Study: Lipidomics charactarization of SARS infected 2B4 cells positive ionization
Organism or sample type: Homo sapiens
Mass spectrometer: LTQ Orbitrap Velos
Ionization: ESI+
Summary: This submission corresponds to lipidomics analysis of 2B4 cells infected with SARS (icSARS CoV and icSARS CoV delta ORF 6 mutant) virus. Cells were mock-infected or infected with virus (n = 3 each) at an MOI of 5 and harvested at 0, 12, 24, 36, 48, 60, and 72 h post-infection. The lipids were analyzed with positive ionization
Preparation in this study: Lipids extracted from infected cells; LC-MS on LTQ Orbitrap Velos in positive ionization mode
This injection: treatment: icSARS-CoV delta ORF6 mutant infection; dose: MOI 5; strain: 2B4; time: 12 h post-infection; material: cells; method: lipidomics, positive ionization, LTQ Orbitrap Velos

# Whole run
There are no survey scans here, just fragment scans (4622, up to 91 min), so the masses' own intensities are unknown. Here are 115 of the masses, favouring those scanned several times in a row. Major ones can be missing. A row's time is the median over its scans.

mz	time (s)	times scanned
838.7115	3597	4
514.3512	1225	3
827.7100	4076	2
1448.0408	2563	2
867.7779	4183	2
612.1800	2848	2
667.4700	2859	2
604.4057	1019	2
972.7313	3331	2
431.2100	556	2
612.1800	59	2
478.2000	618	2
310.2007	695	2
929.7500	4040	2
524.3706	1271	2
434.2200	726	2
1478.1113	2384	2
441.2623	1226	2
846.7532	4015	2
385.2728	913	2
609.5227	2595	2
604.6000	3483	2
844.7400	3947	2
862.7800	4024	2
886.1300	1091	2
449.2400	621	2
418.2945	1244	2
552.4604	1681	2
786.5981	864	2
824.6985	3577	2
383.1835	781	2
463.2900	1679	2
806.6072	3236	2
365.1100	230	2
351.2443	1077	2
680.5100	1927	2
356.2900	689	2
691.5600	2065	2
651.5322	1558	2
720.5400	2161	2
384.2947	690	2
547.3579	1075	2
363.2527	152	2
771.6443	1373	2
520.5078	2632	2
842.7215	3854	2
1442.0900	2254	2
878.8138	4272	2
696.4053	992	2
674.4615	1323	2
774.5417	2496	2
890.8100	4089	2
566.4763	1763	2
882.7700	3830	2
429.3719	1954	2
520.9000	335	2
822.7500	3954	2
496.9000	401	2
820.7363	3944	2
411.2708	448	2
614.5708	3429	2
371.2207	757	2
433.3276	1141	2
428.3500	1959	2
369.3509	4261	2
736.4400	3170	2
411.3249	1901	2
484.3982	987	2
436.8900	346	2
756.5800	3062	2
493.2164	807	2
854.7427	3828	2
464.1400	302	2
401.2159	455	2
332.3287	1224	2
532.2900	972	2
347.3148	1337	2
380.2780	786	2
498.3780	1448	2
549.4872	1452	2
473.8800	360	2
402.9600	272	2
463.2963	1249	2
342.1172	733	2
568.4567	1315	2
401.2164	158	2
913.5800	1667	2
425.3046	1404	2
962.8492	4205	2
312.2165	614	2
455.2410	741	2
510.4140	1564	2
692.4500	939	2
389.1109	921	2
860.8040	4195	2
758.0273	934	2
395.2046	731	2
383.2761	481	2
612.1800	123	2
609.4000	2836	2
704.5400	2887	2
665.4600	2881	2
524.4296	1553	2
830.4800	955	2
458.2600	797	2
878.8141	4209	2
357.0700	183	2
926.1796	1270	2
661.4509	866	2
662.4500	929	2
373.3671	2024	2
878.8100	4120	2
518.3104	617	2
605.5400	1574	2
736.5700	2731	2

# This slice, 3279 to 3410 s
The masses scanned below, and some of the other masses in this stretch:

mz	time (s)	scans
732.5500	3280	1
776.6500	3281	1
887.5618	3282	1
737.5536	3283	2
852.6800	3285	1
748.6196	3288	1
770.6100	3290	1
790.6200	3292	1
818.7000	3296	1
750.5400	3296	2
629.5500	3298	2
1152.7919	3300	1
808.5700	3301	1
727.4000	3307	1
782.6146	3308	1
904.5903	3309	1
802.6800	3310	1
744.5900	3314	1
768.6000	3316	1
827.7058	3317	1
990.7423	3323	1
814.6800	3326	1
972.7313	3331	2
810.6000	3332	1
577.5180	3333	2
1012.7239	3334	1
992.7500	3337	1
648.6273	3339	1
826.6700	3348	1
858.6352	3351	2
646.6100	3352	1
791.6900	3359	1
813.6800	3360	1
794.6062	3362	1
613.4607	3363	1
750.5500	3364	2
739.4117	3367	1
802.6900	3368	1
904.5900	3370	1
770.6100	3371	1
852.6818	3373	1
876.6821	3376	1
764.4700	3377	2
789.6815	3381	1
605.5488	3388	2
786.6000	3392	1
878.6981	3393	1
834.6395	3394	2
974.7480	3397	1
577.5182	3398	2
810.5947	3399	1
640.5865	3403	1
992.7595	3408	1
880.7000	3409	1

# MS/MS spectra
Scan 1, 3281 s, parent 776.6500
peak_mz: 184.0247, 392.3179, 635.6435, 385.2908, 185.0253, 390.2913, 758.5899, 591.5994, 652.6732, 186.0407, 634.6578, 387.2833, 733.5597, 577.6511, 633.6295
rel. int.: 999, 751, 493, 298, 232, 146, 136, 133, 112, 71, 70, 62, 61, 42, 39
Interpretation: Best ion formula, uncertain: C44H91NO7P+. A better scan would help confirm this.

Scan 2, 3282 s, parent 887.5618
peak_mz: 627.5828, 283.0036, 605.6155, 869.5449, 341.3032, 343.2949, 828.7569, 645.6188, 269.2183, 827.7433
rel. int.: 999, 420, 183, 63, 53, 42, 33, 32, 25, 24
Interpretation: Tentatively the lipid PI 38:4 (C47H83O13P, [M+H]+). A better scan would help confirm this.
Peak formulas, by exact mass: 341.3032 C21H41O3+

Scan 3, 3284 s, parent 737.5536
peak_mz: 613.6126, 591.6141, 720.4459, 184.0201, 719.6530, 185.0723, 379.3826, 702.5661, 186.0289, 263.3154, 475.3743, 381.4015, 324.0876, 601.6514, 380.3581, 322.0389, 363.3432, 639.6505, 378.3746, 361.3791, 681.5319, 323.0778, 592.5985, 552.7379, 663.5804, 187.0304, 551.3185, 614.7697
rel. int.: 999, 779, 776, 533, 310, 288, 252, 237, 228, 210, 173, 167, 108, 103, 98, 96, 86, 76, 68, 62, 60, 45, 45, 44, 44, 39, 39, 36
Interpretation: Best ion formula, uncertain: C42H78N2O6P+. A better scan would help confirm this. Some main peaks are unassigned, so the spectrum may be mixed.

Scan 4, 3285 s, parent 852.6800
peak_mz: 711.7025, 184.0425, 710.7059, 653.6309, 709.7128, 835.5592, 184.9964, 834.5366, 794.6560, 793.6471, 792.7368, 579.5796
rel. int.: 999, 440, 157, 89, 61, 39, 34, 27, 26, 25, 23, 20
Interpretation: Best ion formula, uncertain: C50H95NO7P+. A better scan would help confirm this.
Peak formulas, by exact mass: 711.7025 C49H91O2+

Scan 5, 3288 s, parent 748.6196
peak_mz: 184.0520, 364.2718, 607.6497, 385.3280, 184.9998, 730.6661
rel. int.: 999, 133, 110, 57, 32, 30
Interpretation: Likely the lipid PC O-34:0 (C42H86NO7P, [M+H]+).

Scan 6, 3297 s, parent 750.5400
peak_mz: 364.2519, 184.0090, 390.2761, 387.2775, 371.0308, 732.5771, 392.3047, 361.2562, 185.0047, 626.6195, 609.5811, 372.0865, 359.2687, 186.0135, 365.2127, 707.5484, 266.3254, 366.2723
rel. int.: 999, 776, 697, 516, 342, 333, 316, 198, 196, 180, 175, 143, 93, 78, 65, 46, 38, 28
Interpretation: Best ion formula, uncertain: C43H77NO7P+.
Peak formulas, by exact mass: 387.2775 C24H37NO3+•; 390.2761 C20H41NO4P+

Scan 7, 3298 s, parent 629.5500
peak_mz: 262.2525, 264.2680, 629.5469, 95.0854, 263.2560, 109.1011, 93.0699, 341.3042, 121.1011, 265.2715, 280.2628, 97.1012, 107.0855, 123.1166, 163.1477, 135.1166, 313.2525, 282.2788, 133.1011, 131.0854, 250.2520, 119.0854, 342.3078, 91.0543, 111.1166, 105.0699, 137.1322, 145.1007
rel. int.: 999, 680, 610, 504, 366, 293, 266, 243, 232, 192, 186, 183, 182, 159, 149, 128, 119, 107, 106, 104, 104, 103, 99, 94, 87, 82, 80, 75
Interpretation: Best ion formula, uncertain: C41H73O4+. A better scan would help confirm this.
Peak formulas, by exact mass: 91.0543 C7H7+; 93.0699 C7H9+; 95.0854 C7H11+; 97.1012 C7H13+; 105.0699 C8H9+; 107.0855 C8H11+; 109.1011 C8H13+; 111.1166 C8H15+; 119.0854 C9H11+; 121.1011 C9H13+; 123.1166 C9H15+; 131.0854 C10H11+; 133.1011 C10H13+; 135.1166 C10H15+; 137.1322 C10H17+; 145.1007 C11H13+; 163.1477 C12H19+; 313.2525 C22H33O+; 341.3042 C21H41O3+; 629.5469 C41H73O4+ (precursor)

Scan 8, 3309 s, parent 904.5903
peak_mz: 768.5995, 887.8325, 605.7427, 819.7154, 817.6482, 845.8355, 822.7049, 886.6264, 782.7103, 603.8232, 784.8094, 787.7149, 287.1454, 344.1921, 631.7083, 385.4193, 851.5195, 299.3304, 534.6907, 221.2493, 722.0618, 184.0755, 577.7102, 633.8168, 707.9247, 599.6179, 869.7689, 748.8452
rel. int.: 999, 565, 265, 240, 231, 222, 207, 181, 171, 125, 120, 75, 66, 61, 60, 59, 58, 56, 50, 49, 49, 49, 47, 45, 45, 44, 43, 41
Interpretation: Best ion formula, uncertain: C47H87NO13P+. Some main peaks are unassigned, so the spectrum may be mixed.

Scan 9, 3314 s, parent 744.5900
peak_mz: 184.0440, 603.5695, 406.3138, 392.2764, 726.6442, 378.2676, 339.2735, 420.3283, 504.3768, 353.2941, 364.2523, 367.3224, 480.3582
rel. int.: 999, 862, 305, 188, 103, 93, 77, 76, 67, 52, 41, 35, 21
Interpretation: Best ion formula, uncertain: C42H83NO7P+.

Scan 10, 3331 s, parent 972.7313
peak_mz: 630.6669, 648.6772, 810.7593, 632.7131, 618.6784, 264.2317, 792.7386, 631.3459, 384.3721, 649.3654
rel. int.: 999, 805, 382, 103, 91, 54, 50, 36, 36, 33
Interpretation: The ion is C54H102NO13+. A better scan would help confirm this.
Peak formulas, by exact mass: 264.2317 C17H30NO+

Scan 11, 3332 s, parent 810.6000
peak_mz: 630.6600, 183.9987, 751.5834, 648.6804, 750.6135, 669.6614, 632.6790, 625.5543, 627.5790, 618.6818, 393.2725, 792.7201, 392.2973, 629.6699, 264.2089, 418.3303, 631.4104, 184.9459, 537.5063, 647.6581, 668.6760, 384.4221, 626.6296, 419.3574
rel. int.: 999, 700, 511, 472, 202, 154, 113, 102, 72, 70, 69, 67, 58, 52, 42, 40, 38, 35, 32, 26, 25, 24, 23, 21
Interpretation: Best ion formula, uncertain: C46H85NO8P+.

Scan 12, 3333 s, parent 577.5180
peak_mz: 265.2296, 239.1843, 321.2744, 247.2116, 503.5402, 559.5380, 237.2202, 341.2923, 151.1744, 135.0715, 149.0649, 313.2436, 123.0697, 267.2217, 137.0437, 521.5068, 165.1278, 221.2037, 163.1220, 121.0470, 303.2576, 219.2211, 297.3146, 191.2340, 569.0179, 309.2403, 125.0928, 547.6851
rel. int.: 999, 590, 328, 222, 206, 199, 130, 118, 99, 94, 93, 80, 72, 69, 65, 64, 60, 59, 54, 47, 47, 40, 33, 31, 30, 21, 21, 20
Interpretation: Best ion formula, uncertain: C37H69O4+. A better scan would help confirm this. Some main peaks are unassigned, so the spectrum may be mixed.

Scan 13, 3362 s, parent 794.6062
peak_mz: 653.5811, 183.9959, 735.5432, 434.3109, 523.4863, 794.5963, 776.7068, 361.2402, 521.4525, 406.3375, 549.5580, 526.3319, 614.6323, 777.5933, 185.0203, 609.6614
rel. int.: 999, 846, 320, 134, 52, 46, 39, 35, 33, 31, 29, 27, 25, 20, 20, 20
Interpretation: Best ion formula, uncertain: C46H85NO7P+. A better scan would help confirm this.

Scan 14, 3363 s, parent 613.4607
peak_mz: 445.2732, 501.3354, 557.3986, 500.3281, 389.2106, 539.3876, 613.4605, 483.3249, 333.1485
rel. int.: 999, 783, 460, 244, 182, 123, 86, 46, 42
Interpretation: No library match. Ranked ion formulas (unconfirmed): C42H61O3+, score 0.76. If right, neutral C42H60O3, [M+H]+. Assuming C42H61O3+: assigned product ions: 557.3986 C38H53O3+, 539.3876 C38H51O2+, 501.3354 C34H45O3+, 483.3249 C34H43O2+, 445.2732 C30H37O3+, 389.2106 C26H29O3+, 333.1485 C22H21O3+. Mass differences fit C4H8 to 557.3986.

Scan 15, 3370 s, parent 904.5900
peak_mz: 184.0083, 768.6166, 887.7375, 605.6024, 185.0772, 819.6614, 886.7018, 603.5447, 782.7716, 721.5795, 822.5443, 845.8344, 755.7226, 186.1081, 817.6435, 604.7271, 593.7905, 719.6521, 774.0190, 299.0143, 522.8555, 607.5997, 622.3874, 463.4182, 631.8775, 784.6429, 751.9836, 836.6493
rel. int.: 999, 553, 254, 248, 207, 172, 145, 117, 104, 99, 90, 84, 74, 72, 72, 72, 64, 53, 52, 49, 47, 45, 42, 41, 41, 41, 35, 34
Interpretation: Best ion formula, uncertain: C47H87NO13P+.

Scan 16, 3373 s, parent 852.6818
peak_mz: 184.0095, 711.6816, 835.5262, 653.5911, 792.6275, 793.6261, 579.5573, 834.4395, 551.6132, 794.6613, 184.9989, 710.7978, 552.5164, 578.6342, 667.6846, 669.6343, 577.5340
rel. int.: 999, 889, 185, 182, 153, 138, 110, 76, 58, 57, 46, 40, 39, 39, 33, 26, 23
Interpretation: Best ion formula, uncertain: C50H95NO7P+. A better scan would help confirm this.
Peak formulas, by exact mass: 184.9989 C7H6O4P+; 551.6132 C38H79O+; 653.5911 C47H75N+•; 792.6275 C47H87NO6P+

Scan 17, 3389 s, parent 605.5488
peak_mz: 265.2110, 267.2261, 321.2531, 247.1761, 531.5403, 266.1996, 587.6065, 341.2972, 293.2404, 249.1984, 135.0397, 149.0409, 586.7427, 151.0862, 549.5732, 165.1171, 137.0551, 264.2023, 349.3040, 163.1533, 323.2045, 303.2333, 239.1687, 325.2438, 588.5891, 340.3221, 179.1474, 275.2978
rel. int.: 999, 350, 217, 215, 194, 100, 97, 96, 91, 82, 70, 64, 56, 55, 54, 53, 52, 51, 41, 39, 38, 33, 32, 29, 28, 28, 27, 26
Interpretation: The ion is C39H73O4+. A better scan would help confirm this. Some main peaks are unassigned, so the spectrum may be mixed.

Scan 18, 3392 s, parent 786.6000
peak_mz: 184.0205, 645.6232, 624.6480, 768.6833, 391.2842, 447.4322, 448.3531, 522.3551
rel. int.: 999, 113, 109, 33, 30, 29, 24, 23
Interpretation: Best ion formula, uncertain: C44H85NO8P+.

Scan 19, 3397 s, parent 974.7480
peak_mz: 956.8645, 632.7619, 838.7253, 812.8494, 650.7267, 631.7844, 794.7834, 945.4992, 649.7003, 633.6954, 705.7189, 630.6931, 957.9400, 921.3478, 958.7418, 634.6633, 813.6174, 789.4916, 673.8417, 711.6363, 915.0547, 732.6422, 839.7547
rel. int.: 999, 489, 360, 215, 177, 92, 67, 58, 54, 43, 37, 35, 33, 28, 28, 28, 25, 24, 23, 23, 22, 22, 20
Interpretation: Best ion formula, uncertain: C54H104NO13+. A better scan would help confirm this. Some main peaks are unassigned, so the spectrum may be mixed.

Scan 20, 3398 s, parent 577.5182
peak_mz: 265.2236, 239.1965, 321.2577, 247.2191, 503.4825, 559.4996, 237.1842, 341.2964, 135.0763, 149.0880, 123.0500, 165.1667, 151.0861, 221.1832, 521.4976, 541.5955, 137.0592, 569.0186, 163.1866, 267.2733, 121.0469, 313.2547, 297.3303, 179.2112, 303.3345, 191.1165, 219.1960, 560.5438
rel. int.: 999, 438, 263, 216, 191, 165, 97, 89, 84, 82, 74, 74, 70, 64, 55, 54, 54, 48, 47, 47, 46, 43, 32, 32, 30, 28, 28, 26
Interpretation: The ion is C37H69O4+. A better scan would help confirm this. Some main peaks are unassigned, so the spectrum may be mixed.

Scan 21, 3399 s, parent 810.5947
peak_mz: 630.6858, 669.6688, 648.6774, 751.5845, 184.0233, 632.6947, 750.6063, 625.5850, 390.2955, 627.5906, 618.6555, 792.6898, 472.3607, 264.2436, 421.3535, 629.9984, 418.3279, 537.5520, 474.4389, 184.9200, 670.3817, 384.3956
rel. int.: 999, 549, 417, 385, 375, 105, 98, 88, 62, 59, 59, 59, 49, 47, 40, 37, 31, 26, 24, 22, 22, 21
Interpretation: Best ion formula, uncertain: C44H86NNaO8P+. Another ion of the same compound would help confirm this. Some main peaks are unassigned, so the spectrum may be mixed.

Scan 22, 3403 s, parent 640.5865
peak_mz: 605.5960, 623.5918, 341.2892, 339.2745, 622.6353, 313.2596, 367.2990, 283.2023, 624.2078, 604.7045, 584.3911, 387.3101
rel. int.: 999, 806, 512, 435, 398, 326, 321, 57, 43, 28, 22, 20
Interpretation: Best ion formula, uncertain: C39H78NO5+. A better scan would help confirm this. Some main peaks are unassigned, so the spectrum may be mixed.

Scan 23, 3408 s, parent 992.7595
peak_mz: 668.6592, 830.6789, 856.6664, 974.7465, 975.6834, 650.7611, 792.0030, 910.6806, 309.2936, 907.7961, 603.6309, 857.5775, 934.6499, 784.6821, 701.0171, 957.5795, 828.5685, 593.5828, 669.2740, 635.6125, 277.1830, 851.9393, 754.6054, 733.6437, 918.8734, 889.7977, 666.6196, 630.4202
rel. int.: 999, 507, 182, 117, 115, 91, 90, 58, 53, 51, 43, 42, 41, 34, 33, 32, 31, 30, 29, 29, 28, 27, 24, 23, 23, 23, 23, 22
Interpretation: Best ion formula, uncertain: C54H106NO14+.

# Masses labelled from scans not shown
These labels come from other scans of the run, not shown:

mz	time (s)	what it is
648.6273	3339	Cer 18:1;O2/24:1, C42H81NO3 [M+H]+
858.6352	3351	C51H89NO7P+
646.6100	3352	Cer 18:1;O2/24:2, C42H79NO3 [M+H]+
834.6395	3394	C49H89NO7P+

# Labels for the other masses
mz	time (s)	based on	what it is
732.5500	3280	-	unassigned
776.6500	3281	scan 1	tentatively C44H91NO7P+
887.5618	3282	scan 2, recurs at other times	tentatively PI 38:4, C47H83O13P [M+H]+ (perhaps background, or a peak's tail)
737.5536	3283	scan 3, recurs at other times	tentatively C42H78N2O6P+ (the spectrum may be mixed) (perhaps background, or a peak's tail)
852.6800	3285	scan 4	tentatively C50H95NO7P+
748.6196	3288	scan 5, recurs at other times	likely PC O-34:0, C42H86NO7P [M+H]+ (perhaps background, or a peak's tail)
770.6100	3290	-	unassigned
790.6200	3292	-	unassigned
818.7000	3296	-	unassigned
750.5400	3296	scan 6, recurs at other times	tentatively C43H77NO7P+ (perhaps background, or a peak's tail)
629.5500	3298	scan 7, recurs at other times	tentatively C41H73O4+ (perhaps background, or a peak's tail)
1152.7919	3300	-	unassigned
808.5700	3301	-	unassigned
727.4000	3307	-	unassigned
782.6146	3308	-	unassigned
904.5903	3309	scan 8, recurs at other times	tentatively C47H87NO13P+ (the spectrum may be mixed) (perhaps background, or a peak's tail)
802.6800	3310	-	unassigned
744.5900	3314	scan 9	tentatively C42H83NO7P+
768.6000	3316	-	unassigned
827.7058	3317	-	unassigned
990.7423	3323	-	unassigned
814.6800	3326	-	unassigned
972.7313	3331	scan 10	probably C54H102NO13+
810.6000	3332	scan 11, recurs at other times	tentatively C46H85NO8P+ (perhaps background, or a peak's tail)
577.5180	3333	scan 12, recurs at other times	tentatively C37H69O4+ (the spectrum may be mixed) (perhaps background, or a peak's tail)
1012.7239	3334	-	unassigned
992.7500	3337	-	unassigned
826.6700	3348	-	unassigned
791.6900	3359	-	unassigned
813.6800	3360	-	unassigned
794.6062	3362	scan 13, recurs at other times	tentatively C46H85NO7P+ (perhaps background, or a peak's tail)
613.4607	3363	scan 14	unassigned
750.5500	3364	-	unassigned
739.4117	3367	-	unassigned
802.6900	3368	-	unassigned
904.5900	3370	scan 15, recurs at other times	tentatively C47H87NO13P+ (perhaps background, or a peak's tail)
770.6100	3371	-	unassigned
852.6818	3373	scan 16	tentatively C50H95NO7P+
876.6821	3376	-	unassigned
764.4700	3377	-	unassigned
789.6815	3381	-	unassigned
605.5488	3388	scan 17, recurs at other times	probably C39H73O4+ (the spectrum may be mixed) (perhaps background, or a peak's tail)
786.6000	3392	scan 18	tentatively C44H85NO8P+
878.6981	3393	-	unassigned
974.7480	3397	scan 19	tentatively C54H104NO13+ (the spectrum may be mixed)
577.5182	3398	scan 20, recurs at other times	probably C37H69O4+ (the spectrum may be mixed) (perhaps background, or a peak's tail)
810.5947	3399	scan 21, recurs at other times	tentatively C44H86NNaO8P+ (the spectrum may be mixed) (perhaps background, or a peak's tail)
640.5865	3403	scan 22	tentatively C39H78NO5+ (the spectrum may be mixed)
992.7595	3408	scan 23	tentatively C54H106NO14+
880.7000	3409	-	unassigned